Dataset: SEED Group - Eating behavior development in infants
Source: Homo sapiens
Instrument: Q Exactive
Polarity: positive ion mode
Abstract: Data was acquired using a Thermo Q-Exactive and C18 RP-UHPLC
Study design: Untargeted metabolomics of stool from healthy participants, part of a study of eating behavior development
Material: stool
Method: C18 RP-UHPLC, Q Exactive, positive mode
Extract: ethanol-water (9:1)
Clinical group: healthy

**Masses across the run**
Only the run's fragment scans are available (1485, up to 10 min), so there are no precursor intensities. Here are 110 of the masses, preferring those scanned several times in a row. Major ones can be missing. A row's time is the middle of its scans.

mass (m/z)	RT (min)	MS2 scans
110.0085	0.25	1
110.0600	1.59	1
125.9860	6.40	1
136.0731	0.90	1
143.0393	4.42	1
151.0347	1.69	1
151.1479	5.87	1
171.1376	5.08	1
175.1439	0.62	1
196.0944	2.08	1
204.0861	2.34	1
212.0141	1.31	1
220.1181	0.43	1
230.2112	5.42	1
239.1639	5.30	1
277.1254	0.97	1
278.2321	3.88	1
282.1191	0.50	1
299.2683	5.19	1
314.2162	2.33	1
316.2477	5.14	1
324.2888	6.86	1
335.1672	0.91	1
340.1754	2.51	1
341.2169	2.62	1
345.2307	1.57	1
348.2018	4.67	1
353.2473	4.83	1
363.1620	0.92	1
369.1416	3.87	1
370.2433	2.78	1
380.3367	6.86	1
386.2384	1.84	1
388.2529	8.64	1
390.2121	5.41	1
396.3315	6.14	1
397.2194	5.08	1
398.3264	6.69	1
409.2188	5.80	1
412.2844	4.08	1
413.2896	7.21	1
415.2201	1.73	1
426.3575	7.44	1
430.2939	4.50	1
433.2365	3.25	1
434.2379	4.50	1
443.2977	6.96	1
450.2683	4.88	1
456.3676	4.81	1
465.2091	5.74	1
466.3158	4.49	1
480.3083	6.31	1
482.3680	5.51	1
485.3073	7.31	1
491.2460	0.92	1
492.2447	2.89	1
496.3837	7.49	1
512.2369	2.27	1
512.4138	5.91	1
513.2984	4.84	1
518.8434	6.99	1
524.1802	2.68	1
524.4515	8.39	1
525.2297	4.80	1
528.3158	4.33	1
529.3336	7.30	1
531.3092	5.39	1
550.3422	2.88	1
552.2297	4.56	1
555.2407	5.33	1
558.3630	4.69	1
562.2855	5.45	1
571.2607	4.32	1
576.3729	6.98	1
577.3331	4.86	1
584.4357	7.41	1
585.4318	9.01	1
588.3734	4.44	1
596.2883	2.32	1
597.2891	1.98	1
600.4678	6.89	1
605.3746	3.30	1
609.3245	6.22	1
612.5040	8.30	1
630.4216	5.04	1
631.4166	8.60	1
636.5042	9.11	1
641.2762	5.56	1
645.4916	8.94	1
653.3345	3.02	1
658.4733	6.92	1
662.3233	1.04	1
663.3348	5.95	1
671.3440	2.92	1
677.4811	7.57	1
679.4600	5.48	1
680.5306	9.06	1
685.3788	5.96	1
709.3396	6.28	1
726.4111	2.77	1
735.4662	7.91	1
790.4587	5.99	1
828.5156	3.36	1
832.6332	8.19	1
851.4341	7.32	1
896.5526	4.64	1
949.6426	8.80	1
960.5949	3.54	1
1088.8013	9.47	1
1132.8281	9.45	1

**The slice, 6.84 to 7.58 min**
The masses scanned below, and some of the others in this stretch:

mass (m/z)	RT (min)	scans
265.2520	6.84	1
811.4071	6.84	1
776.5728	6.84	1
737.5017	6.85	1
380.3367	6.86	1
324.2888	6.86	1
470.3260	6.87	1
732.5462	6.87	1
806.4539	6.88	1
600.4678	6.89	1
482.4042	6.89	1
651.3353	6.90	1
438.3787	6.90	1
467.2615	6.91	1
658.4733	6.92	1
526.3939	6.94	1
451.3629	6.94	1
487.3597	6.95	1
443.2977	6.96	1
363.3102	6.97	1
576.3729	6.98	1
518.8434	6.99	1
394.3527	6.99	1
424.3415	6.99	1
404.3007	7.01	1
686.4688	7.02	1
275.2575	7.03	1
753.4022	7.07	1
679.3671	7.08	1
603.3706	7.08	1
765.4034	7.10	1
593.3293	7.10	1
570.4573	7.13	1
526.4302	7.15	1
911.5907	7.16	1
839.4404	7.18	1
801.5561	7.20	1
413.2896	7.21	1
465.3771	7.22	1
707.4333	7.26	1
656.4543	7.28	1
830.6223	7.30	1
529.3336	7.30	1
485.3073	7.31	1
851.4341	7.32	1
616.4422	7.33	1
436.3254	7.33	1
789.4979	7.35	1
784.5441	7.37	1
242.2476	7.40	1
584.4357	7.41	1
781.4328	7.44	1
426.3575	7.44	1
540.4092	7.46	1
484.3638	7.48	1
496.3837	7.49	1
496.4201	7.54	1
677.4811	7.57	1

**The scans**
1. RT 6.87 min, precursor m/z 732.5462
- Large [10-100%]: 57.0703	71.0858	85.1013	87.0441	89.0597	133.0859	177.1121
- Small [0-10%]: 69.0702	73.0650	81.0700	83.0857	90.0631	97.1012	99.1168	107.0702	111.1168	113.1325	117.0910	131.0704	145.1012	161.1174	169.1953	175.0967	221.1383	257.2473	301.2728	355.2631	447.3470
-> C36H78NO13+; most likely C36H74O13 as [M+NH4]+. No structure assigned.
Chance of each structure for C36H74O13 [M+NH4]+: CCCCCCCCCCCCOCCOCCOCCOCCOCCOCCOCCOCCOCCOCCOCCOCCO (0.46) | something else (0.54)
Fragment ions: m/z 57.0703 C4H9+ | m/z 71.0858 C5H11+ | m/z 73.0650 C4H9O+ | m/z 85.1013 C6H13+ | m/z 87.0441 C4H7O2+ | m/z 89.0597 C4H9O2+ | m/z 117.0910 C6H13O2+ | m/z 177.1121 C8H17O4+

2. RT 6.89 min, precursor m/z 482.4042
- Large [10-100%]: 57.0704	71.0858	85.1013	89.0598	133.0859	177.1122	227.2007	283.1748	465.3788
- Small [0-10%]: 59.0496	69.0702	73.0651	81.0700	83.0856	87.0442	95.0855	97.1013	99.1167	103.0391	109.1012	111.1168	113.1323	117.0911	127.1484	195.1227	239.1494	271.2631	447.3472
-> C25H56NO7+; most likely C25H52O7 as [M+NH4]+. No structure assigned.
Fragment ions: m/z 57.0704 C4H9+ | m/z 59.0496 C3H7O+ | m/z 69.0702 C5H9+ | m/z 71.0858 C5H11+ | m/z 85.1013 C6H13+ | m/z 87.0442 C4H7O2+ | m/z 99.1167 C7H15+ | m/z 111.1168 C8H15+ | m/z 227.2007 C14H27O2+ | m/z 283.1748 C12H27O7+ | m/z 465.3788 C25H53O7+ (NH3 lost)

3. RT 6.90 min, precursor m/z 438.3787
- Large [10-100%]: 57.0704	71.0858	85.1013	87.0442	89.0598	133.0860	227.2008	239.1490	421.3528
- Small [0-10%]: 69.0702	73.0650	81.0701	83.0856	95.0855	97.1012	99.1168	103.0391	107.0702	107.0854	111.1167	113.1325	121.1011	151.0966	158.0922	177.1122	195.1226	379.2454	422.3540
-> C23H52NO6+; most likely C23H48O6 as [M+NH4]+. No structure assigned. Likely class: Organooxygen compounds.
Fragment ions: m/z 57.0704 C4H9+ | m/z 71.0858 C5H11+ | m/z 85.1013 C6H13+ | m/z 87.0442 C4H7O2+ | m/z 99.1168 C7H15+ | m/z 151.0966 C6H15O4+ | m/z 227.2008 C14H27O2+ | m/z 239.1490 C10H23O6+ | m/z 421.3528 C23H49O6+ (NH3 lost)

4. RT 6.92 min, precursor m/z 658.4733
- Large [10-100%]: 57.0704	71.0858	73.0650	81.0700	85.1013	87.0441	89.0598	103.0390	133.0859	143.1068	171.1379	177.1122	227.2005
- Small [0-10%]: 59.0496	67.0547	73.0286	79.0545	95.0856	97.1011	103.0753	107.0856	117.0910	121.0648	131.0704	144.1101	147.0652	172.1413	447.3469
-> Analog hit: Polidocanol | CCCCCCCCCCCCOCCOCCOCCOCCOCCOCCOCCOCCOCCO | [M+NH4]+ | delta +58.0055 | +C2H2O2. Ion C32H68NO12+, neutral C32H64O12. Treat the relationship as a lead only.
Fragment ions: m/z 57.0704 C4H9+ | m/z 71.0858 C5H11+ | m/z 73.0650 C4H9O+ | m/z 85.1013 C6H13+ | m/z 87.0441 C4H7O2+ | m/z 89.0598 C4H9O2+ | m/z 97.1011 C7H13+ | m/z 103.0390 C4H7O3+ | m/z 117.0910 C6H13O2+ | m/z 131.0704 C6H11O3+ | m/z 143.1068 C8H15O2+ | m/z 147.0652 C6H11O4+ | m/z 171.1379 C10H19O2+ | m/z 177.1122 C8H17O4+ | m/z 227.2005 C14H27O2+

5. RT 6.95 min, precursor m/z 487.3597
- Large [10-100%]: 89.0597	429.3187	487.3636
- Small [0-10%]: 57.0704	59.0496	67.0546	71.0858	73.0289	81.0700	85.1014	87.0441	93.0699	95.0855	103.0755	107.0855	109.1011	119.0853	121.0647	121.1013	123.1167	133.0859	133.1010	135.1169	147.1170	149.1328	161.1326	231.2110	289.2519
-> Appears at about the same time as scan 2, and together they fit one molecule, C25H52O7, as [M+NH4]+ there and [M+Na]+ here. Going by this scan only: Fragments with one fitting formula: 161.1326 C12H17+, 149.1328 C11H17+, 147.1170 C11H15+, 135.1169 C10H15+, 123.1167 C9H15+, 121.1013 C9H13+, 121.0647 C8H9O+, 119.0853 C9H11+, 109.1011 C8H13+, 107.0855 C8H11+, 103.0755 C5H11O2+, 95.0855 C7H11+, 93.0699 C7H9+, 89.0597 C4H9O2+, 87.0441 C4H7O2+, 85.1014 C6H13+, 81.0700 C6H9+, 73.0289 C3H5O2+, 71.0858 C5H11+, 67.0546 C5H7+, 59.0496 C3H7O+, 57.0704 C4H9+. No formula scored well. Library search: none.

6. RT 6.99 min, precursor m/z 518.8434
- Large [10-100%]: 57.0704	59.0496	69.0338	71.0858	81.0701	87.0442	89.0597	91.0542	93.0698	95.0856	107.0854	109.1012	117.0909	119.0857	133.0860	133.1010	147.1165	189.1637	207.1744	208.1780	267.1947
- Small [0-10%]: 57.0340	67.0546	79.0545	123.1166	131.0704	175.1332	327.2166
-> Fragments with one fitting formula: 147.1165 C11H15+, 131.0704 C6H11O3+, 123.1166 C9H15+, 119.0857 C9H11+, 117.0909 C6H13O2+, 109.1012 C8H13+, 107.0854 C8H11+, 95.0856 C7H11+, 93.0698 C7H9+, 91.0542 C7H7+, 89.0597 C4H9O2+, 87.0442 C4H7O2+, 81.0701 C6H9+, 79.0545 C6H7+, 71.0858 C5H11+, 69.0338 C4H5O+, 67.0546 C5H7+, 59.0496 C3H7O+, 57.0704 C4H9+, 57.0340 C3H5O+. No formula scored well. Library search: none.

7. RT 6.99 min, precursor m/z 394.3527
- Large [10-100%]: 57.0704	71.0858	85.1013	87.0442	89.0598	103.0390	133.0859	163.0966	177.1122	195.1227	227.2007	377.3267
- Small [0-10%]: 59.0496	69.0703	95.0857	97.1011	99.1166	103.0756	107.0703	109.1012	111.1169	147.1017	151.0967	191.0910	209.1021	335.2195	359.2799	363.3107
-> C21H48NO5+; most likely C21H44O5 as [M+NH4]+. No structure assigned. Likely class: Organooxygen compounds.
Fragment ions: m/z 57.0704 C4H9+ | m/z 59.0496 C3H7O+ | m/z 69.0703 C5H9+ | m/z 71.0858 C5H11+ | m/z 85.1013 C6H13+ | m/z 87.0442 C4H7O2+ | m/z 95.0857 C7H11+ | m/z 103.0390 C4H7O3+ | m/z 103.0756 C5H11O2+ | m/z 107.0703 C4H11O3+ | m/z 147.1017 C7H15O3+ | m/z 151.0967 C6H15O4+ | m/z 163.0966 C7H15O4+ | m/z 195.1227 C8H19O5+ | m/z 363.3107 C20H43O5+ (CH5N lost) | m/z 377.3267 C21H45O5+ (NH3 lost)

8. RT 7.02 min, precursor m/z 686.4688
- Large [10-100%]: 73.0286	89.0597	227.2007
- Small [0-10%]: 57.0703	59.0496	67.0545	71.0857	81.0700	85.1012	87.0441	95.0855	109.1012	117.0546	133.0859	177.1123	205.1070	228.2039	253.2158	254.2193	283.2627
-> C33H68NO13+; most likely C33H64O13 as [M+NH4]+. No structure assigned.
Chance of each structure for C33H64O13 [M+NH4]+: CCCCCCCCCCCC(=O)OCCOCCOCCOCCOCCOCCOCCOCCOCCOCC(=O)OC (0.34) | CCCCCCCCCCCC(=O)OCCOCCOCCOCCOCCOCCOCCOCCOCCOCCC(=O)O (0.26) | something else (0.40)
Fragment ions: m/z 73.0286 C3H5O2+ | m/z 89.0597 C4H9O2+ | m/z 227.2007 C14H27O2+

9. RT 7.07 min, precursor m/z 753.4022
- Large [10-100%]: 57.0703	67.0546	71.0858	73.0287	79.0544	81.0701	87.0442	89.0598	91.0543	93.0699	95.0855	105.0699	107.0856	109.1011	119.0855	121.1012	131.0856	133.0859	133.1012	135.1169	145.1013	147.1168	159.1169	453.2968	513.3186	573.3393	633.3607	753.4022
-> C39H61O14+ fits the precursor's mass; [M+H]+ of C39H60O14. Structure not assigned.
Fragment ions: m/z 57.0703 C4H9+ | m/z 67.0546 C5H7+ | m/z 71.0858 C5H11+ | m/z 73.0287 C3H5O2+ | m/z 79.0544 C6H7+ | m/z 81.0701 C6H9+ | m/z 87.0442 C4H7O2+ | m/z 89.0598 C4H9O2+ | m/z 91.0543 C7H7+ | m/z 93.0699 C7H9+ | m/z 95.0855 C7H11+ | m/z 105.0699 C8H9+ | m/z 107.0856 C8H11+ | m/z 109.1011 C8H13+ | m/z 119.0855 C9H11+ | m/z 121.1012 C9H13+ | m/z 131.0856 C10H11+ | m/z 135.1169 C10H15+ | m/z 145.1013 C11H13+ | m/z 147.1168 C11H15+ | m/z 159.1169 C12H15+ | m/z 513.3186 C31H45O6+ | m/z 633.3607 C35H53O10+ | m/z 753.4022 precursor

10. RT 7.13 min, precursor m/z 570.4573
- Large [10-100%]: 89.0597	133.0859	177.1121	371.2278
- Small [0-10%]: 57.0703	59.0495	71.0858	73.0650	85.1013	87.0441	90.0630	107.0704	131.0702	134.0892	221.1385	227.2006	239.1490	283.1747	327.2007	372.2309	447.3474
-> C29H64NO9+; most likely C29H60O9 as [M+NH4]+. No structure assigned.
Chance of each structure for C29H60O9 [M+NH4]+: CCCCCCCCCCCC(C)OCCOCCOCCOCCOCCOCCOCCOCCO (0.26) | CCCCCCCCCCCCCOCCOCCOCCOCCOCCOCCOCCOCCO (0.14) | CCCCCCCCCCC(CC)OCCOCCOCCOCCOCCOCCOCCOCCO (in silico) (0.04) | CCCCCCC(CCCCCC)OCCOCCOCCOCCOCCOCCOCCOCCO (in silico) (0.03) | something else (0.53)
Fragment ions: m/z 87.0441 C4H7O2+ | m/z 89.0597 C4H9O2+ | m/z 177.1121 C8H17O4+ | m/z 371.2278 C16H35O9+

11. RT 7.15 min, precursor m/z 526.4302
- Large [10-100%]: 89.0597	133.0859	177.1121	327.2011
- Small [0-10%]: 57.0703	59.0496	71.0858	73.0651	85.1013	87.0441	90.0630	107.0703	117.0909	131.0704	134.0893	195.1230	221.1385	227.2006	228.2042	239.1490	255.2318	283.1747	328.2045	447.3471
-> C27H60NO8+; most likely C27H56O8 as [M+NH4]+. No structure assigned. Likely class: Organooxygen compounds.
Chance of each structure for C27H56O8 [M+NH4]+: CCCCCCCCCCCCCOCCOCCOCCOCCOCCOCCOCCO (0.19) | CCCCCCCCCCCC(C)OCCOCCOCCOCCOCCOCCOCCO (in silico) (0.10) | something else (0.71)
Fragment ions: m/z 57.0703 C4H9+ | m/z 59.0496 C3H7O+ | m/z 71.0858 C5H11+ | m/z 85.1013 C6H13+ | m/z 327.2011 C14H31O8+

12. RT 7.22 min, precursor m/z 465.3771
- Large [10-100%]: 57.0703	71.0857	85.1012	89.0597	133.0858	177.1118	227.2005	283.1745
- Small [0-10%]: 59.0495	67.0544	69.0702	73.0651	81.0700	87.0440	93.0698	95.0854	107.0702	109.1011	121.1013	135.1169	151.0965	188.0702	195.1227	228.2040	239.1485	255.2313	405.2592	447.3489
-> C25H53O7+; most likely C25H52O7 as [M+H]+. No structure assigned.
Fragment ions: m/z 57.0703 C4H9+ | m/z 59.0495 C3H7O+ | m/z 71.0857 C5H11+ | m/z 73.0651 C4H9O+ | m/z 85.1012 C6H13+ | m/z 95.0854 C7H11+ | m/z 227.2005 C14H27O2+ | m/z 239.1485 C10H23O6+ | m/z 255.2313 C16H31O2+ | m/z 283.1745 C12H27O7+

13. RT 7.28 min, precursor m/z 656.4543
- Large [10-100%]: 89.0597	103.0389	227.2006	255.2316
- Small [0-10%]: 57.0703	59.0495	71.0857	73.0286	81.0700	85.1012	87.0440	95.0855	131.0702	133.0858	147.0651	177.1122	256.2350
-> C32H66NO12+; most likely C32H62O12 as [M+NH4]+. No structure assigned.
Chance of each structure for C32H62O12 [M+NH4]+: CCCCCCCCCCCCCC(=O)OCCOCCOCCOCCOCCOCCOCCOCCOCC(=O)O (in silico) (0.22) | something else (0.78)
Fragment ions: m/z 89.0597 C4H9O2+ | m/z 103.0389 C4H7O3+ | m/z 131.0702 C6H11O3+ | m/z 227.2006 C14H27O2+ | m/z 255.2316 C16H31O2+

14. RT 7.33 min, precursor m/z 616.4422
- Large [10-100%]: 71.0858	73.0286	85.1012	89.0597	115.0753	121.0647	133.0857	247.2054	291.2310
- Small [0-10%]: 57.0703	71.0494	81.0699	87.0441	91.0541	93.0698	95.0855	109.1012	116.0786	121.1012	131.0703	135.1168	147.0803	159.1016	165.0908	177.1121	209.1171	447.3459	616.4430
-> Level 3: related to the [M+NH4]+ ion of Nonoxynol-9, CCCCCCCCCc1ccc(OCCOCCOCCOCCOCCOCCOCCOCCOCCO)cc1, with -H2O (-18.0106 Da). Ion formula C33H62NO9+. The scaffold is a hypothesis.
Fragment ions: m/z 57.0703 C4H9+ | m/z 71.0494 C4H7O+ | m/z 71.0858 C5H11+ | m/z 85.1012 C6H13+ | m/z 87.0441 C4H7O2+ | m/z 91.0541 C7H7+ | m/z 93.0698 C7H9+ | m/z 115.0753 C6H11O2+ | m/z 121.0647 C8H9O+ | m/z 131.0703 C6H11O3+ | m/z 147.0803 C10H11O+ | m/z 159.1016 C8H15O3+ | m/z 165.0908 C10H13O2+ | m/z 209.1171 C12H17O3+ | m/z 247.2054 C17H27O+ | m/z 291.2310 C19H31O2+ | m/z 616.4430 precursor

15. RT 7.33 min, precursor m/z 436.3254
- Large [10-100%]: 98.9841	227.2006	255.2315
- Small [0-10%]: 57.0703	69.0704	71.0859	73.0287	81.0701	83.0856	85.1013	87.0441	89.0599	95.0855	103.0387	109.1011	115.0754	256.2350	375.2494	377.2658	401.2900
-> C22H46NO7+; most likely C22H42O7 as [M+NH4]+. No structure assigned.
Chance of each structure for C22H42O7 [M+NH4]+: CCCCCCCCCCCCCC(=O)OCCOCCOCCOCC(=O)O (in silico) (0.16) | 2-[2-[2-(2-acetyloxyethoxy)ethoxy]ethoxy]ethyl dodecanoate, CCCCCCCCCCCC(=O)OCCOCCOCCOCCOC(C)=O (0.09) | something else (0.75)
Fragment ions: m/z 87.0441 C4H7O2+ | m/z 227.2006 C14H27O2+ | m/z 255.2315 C16H31O2+ | m/z 401.2900 C22H41O6+ (H2O + NH3 lost)

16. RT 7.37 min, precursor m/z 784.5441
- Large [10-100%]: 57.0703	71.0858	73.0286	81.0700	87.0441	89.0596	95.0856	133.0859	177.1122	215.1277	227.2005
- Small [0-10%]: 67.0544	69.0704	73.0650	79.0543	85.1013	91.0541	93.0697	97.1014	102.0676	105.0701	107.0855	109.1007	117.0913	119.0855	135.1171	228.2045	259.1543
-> C39H78NO14+; most likely C39H74O14 as [M+NH4]+. No structure assigned.
Fragment ions: m/z 57.0703 C4H9+ | m/z 67.0544 C5H7+ | m/z 69.0704 C5H9+ | m/z 71.0858 C5H11+ | m/z 73.0286 C3H5O2+ | m/z 73.0650 C4H9O+ | m/z 79.0543 C6H7+ | m/z 81.0700 C6H9+ | m/z 85.1013 C6H13+ | m/z 87.0441 C4H7O2+ | m/z 89.0596 C4H9O2+ | m/z 91.0541 C7H7+ | m/z 93.0697 C7H9+ | m/z 95.0856 C7H11+ | m/z 97.1014 C7H13+ | m/z 105.0701 C8H9+ | m/z 107.0855 C8H11+ | m/z 109.1007 C8H13+ | m/z 117.0913 C6H13O2+ | m/z 119.0855 C9H11+ | m/z 135.1171 C10H15+ | m/z 177.1122 C8H17O4+ | m/z 215.1277 C11H19O4+ | m/z 227.2005 C14H27O2+ | m/z 259.1543 C13H23O5+

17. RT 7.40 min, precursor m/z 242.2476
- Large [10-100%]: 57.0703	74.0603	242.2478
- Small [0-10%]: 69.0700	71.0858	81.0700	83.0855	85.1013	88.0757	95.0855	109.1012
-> C15H32NO+; most likely C15H31NO as [M+H]+. No structure assigned.
Fragment ions: m/z 57.0703 C4H9+ | m/z 71.0858 C5H11+ | m/z 74.0603 C3H8NO+ | m/z 85.1013 C6H13+ | m/z 88.0757 C4H10NO+ | m/z 95.0855 C7H11+ | m/z 109.1012 C8H13+ | m/z 242.2478 precursor

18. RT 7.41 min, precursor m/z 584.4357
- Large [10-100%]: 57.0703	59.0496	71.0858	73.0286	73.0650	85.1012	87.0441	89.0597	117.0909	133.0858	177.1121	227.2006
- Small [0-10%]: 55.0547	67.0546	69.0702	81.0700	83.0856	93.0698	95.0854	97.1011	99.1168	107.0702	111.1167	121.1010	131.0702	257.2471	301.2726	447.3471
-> C29H62NO10+; most likely C29H58O10 as [M+NH4]+. No structure assigned.
Chance of each structure for C29H58O10 [M+NH4]+: CCCCCCCCCCCC1OCC(COCCOCCOCCOCCOCCOCCOCCO)O1 (0.07) | CCCCCCCCCCCCOCCOCCOCCOCCOCCOCCOCCOCCOC=O (in silico) (0.06) | CCCCCCCCCCOCCOCCOCCOCCOCCOCCOCCOCCC(=O)OCC (0.04) | something else (0.83)
Fragment ions: m/z 57.0703 C4H9+ | m/z 59.0496 C3H7O+ | m/z 69.0702 C5H9+ | m/z 71.0858 C5H11+ | m/z 73.0286 C3H5O2+ | m/z 73.0650 C4H9O+ | m/z 83.0856 C6H11+ | m/z 85.1012 C6H13+ | m/z 87.0441 C4H7O2+ | m/z 89.0597 C4H9O2+ | m/z 95.0854 C7H11+ | m/z 97.1011 C7H13+ | m/z 99.1168 C7H15+ | m/z 111.1167 C8H15+ | m/z 117.0909 C6H13O2+ | m/z 131.0702 C6H11O3+ | m/z 177.1121 C8H17O4+ | m/z 227.2006 C14H27O2+ | m/z 257.2471 C16H33O2+

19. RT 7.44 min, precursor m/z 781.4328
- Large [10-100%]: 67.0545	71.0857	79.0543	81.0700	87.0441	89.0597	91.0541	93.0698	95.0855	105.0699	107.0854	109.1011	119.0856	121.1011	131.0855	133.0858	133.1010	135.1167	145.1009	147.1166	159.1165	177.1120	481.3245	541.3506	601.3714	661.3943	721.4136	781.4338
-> Ion C41H65O14+; neutral C41H64O14, RDBE 10; structure open.
Fragment ions: m/z 67.0545 C5H7+ | m/z 71.0857 C5H11+ | m/z 79.0543 C6H7+ | m/z 81.0700 C6H9+ | m/z 87.0441 C4H7O2+ | m/z 89.0597 C4H9O2+ | m/z 91.0541 C7H7+ | m/z 93.0698 C7H9+ | m/z 95.0855 C7H11+ | m/z 105.0699 C8H9+ | m/z 107.0854 C8H11+ | m/z 109.1011 C8H13+ | m/z 119.0856 C9H11+ | m/z 121.1011 C9H13+ | m/z 131.0855 C10H11+ | m/z 135.1167 C10H15+ | m/z 145.1009 C11H13+ | m/z 147.1166 C11H15+ | m/z 159.1165 C12H15+ | m/z 177.1120 C8H17O4+ | m/z 541.3506 C33H49O6+ | m/z 601.3714 C35H53O8+ | m/z 661.3943 C37H57O10+ | m/z 721.4136 C39H61O12+ (C2H4O2 lost) | m/z 781.4338 precursor

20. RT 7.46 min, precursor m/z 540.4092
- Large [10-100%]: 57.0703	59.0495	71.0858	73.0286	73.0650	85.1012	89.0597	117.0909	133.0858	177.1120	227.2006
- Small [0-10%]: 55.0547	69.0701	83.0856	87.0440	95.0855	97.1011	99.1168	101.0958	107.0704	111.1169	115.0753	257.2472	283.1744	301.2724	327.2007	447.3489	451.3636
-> C27H58NO9+; most likely C27H54O9 as [M+NH4]+. No structure assigned.
Chance of each structure for C27H54O9 [M+NH4]+: CCCCCCCCCCCCOCCOCCOCCOCCOCCOCCOCCOC=O (in silico) (0.18) | something else (0.82)
Fragment ions: m/z 57.0703 C4H9+ | m/z 59.0495 C3H7O+ | m/z 69.0701 C5H9+ | m/z 71.0858 C5H11+ | m/z 73.0286 C3H5O2+ | m/z 73.0650 C4H9O+ | m/z 83.0856 C6H11+ | m/z 85.1012 C6H13+ | m/z 87.0440 C4H7O2+ | m/z 89.0597 C4H9O2+ | m/z 97.1011 C7H13+ | m/z 99.1168 C7H15+ | m/z 111.1169 C8H15+ | m/z 117.0909 C6H13O2+ | m/z 177.1120 C8H17O4+ | m/z 227.2006 C14H27O2+ | m/z 257.2472 C16H33O2+ | m/z 283.1744 C12H27O7+

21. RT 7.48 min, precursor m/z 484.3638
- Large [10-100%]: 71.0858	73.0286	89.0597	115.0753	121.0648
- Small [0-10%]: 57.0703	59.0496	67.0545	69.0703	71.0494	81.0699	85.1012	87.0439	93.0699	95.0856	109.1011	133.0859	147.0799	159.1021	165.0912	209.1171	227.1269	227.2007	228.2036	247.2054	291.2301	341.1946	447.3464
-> Tentative formulas, best first: C27H50NO6+ 0.68. Under C27H50NO6+: peaks explained: 247.2054 C17H27O+, 227.1269 C12H19O4+, 165.0912 C10H13O2+, 147.0799 C10H11O+, 121.0648 C8H9O+, 115.0753 C6H11O2+, 85.1012 C6H13+, 73.0286 C3H5O2+, 71.0858 C5H11+, 57.0703 C4H9+. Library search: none.

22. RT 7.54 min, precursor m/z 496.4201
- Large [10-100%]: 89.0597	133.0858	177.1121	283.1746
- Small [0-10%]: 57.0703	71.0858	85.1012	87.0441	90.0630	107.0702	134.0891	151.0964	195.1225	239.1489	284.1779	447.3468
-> C26H58NO7+; most likely C26H54O7 as [M+NH4]+. No structure assigned.
Fragment ions: m/z 283.1746 C12H27O7+

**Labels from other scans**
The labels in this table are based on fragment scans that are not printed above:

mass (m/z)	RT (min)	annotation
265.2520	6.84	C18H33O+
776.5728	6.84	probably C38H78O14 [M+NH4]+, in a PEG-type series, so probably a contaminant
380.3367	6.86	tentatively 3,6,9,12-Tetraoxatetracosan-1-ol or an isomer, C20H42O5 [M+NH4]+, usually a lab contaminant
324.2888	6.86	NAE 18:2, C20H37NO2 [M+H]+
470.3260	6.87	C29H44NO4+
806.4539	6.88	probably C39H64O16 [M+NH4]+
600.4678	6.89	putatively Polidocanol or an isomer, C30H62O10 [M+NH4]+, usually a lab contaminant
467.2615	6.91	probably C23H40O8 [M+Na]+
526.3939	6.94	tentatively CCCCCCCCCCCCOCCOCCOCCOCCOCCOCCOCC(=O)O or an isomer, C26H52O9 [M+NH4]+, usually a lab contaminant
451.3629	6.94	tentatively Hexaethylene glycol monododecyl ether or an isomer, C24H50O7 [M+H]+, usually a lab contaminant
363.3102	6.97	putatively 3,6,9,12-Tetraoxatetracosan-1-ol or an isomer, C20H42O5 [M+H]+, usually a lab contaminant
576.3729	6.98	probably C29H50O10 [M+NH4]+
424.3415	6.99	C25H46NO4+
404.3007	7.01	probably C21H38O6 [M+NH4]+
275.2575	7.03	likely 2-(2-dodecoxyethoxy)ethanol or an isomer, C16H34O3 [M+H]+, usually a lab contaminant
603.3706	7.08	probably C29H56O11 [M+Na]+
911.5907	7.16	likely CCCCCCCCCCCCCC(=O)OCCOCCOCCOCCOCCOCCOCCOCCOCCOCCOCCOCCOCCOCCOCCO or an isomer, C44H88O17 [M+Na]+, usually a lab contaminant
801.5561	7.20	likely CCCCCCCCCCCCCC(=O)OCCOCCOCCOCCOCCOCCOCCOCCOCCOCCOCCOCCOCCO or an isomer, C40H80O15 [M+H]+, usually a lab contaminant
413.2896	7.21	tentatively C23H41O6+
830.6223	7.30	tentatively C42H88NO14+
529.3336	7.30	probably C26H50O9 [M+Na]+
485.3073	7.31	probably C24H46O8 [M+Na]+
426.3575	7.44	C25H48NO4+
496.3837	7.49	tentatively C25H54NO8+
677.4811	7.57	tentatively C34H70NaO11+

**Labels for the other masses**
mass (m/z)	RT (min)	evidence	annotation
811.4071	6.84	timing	probably [M+Na]+ of the molecule that gives 806.4539 (C39H64O16)
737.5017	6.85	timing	probably [M+Na]+ of the molecule that gives 732.5462 (C36H74O13), in a PEG-type series, so probably a contaminant
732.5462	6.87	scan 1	probably C36H74O13 [M+NH4]+, in a PEG-type series, so probably a contaminant
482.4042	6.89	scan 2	probably C25H52O7 [M+NH4]+, in a PEG-type series, so probably a contaminant
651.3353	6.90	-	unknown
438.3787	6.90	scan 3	probably C23H48O6 [M+NH4]+, in a PEG-type series, so probably a contaminant
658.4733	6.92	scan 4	probably C32H64O12 [M+NH4]+
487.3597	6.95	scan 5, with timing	probably [M+Na]+ of the molecule that gives 482.4042 (C25H52O7), in a PEG-type series, so probably a contaminant
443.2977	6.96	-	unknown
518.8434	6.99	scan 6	unknown
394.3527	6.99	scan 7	probably C21H44O5 [M+NH4]+, in a PEG-type series, so probably a contaminant
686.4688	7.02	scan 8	probably C33H64O13 [M+NH4]+
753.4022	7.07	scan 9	probably C39H60O14 [M+H]+
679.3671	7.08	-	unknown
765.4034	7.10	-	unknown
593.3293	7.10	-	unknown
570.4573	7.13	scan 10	probably C29H60O9 [M+NH4]+, in a PEG-type series, so probably a contaminant
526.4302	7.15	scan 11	probably C27H56O8 [M+NH4]+, in a PEG-type series, so probably a contaminant
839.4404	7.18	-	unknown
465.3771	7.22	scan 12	probably C25H52O7 [M+H]+
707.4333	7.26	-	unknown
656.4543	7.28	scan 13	probably C32H62O12 [M+NH4]+
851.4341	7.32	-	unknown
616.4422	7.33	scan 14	C33H62NO9+
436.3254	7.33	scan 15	probably C22H42O7 [M+NH4]+
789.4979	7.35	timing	probably [M+Na]+ of the molecule that gives 784.5441 (C39H74O14)
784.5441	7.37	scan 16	probably C39H74O14 [M+NH4]+
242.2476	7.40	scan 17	probably C15H31NO [M+H]+
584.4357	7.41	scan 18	probably C29H58O10 [M+NH4]+
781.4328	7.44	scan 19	C41H65O14+
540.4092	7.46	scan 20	probably C27H54O9 [M+NH4]+
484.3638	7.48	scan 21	unknown
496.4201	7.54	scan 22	probably C26H54O7 [M+NH4]+, in a PEG-type series, so probably a contaminant

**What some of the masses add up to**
- At 6.87 min, 2 masses probably come from one molecule, C36H74O13, in a PEG-type series, so probably a contaminant: 732.5462 [M+NH4]+ and 737.5017 [M+Na]+.
- At 6.88 min, 2 masses probably come from one molecule, C39H64O16: 806.4539 [M+NH4]+ and 811.4071 [M+Na]+.
- At 6.89 min, 2 masses probably come from one molecule, C25H52O7, in a PEG-type series, so probably a contaminant: 482.4042 [M+NH4]+ and 487.3597 [M+Na]+.
- At 7.37 min, 2 masses probably come from one molecule, C39H74O14: 784.5441 [M+NH4]+ and 789.4979 [M+Na]+.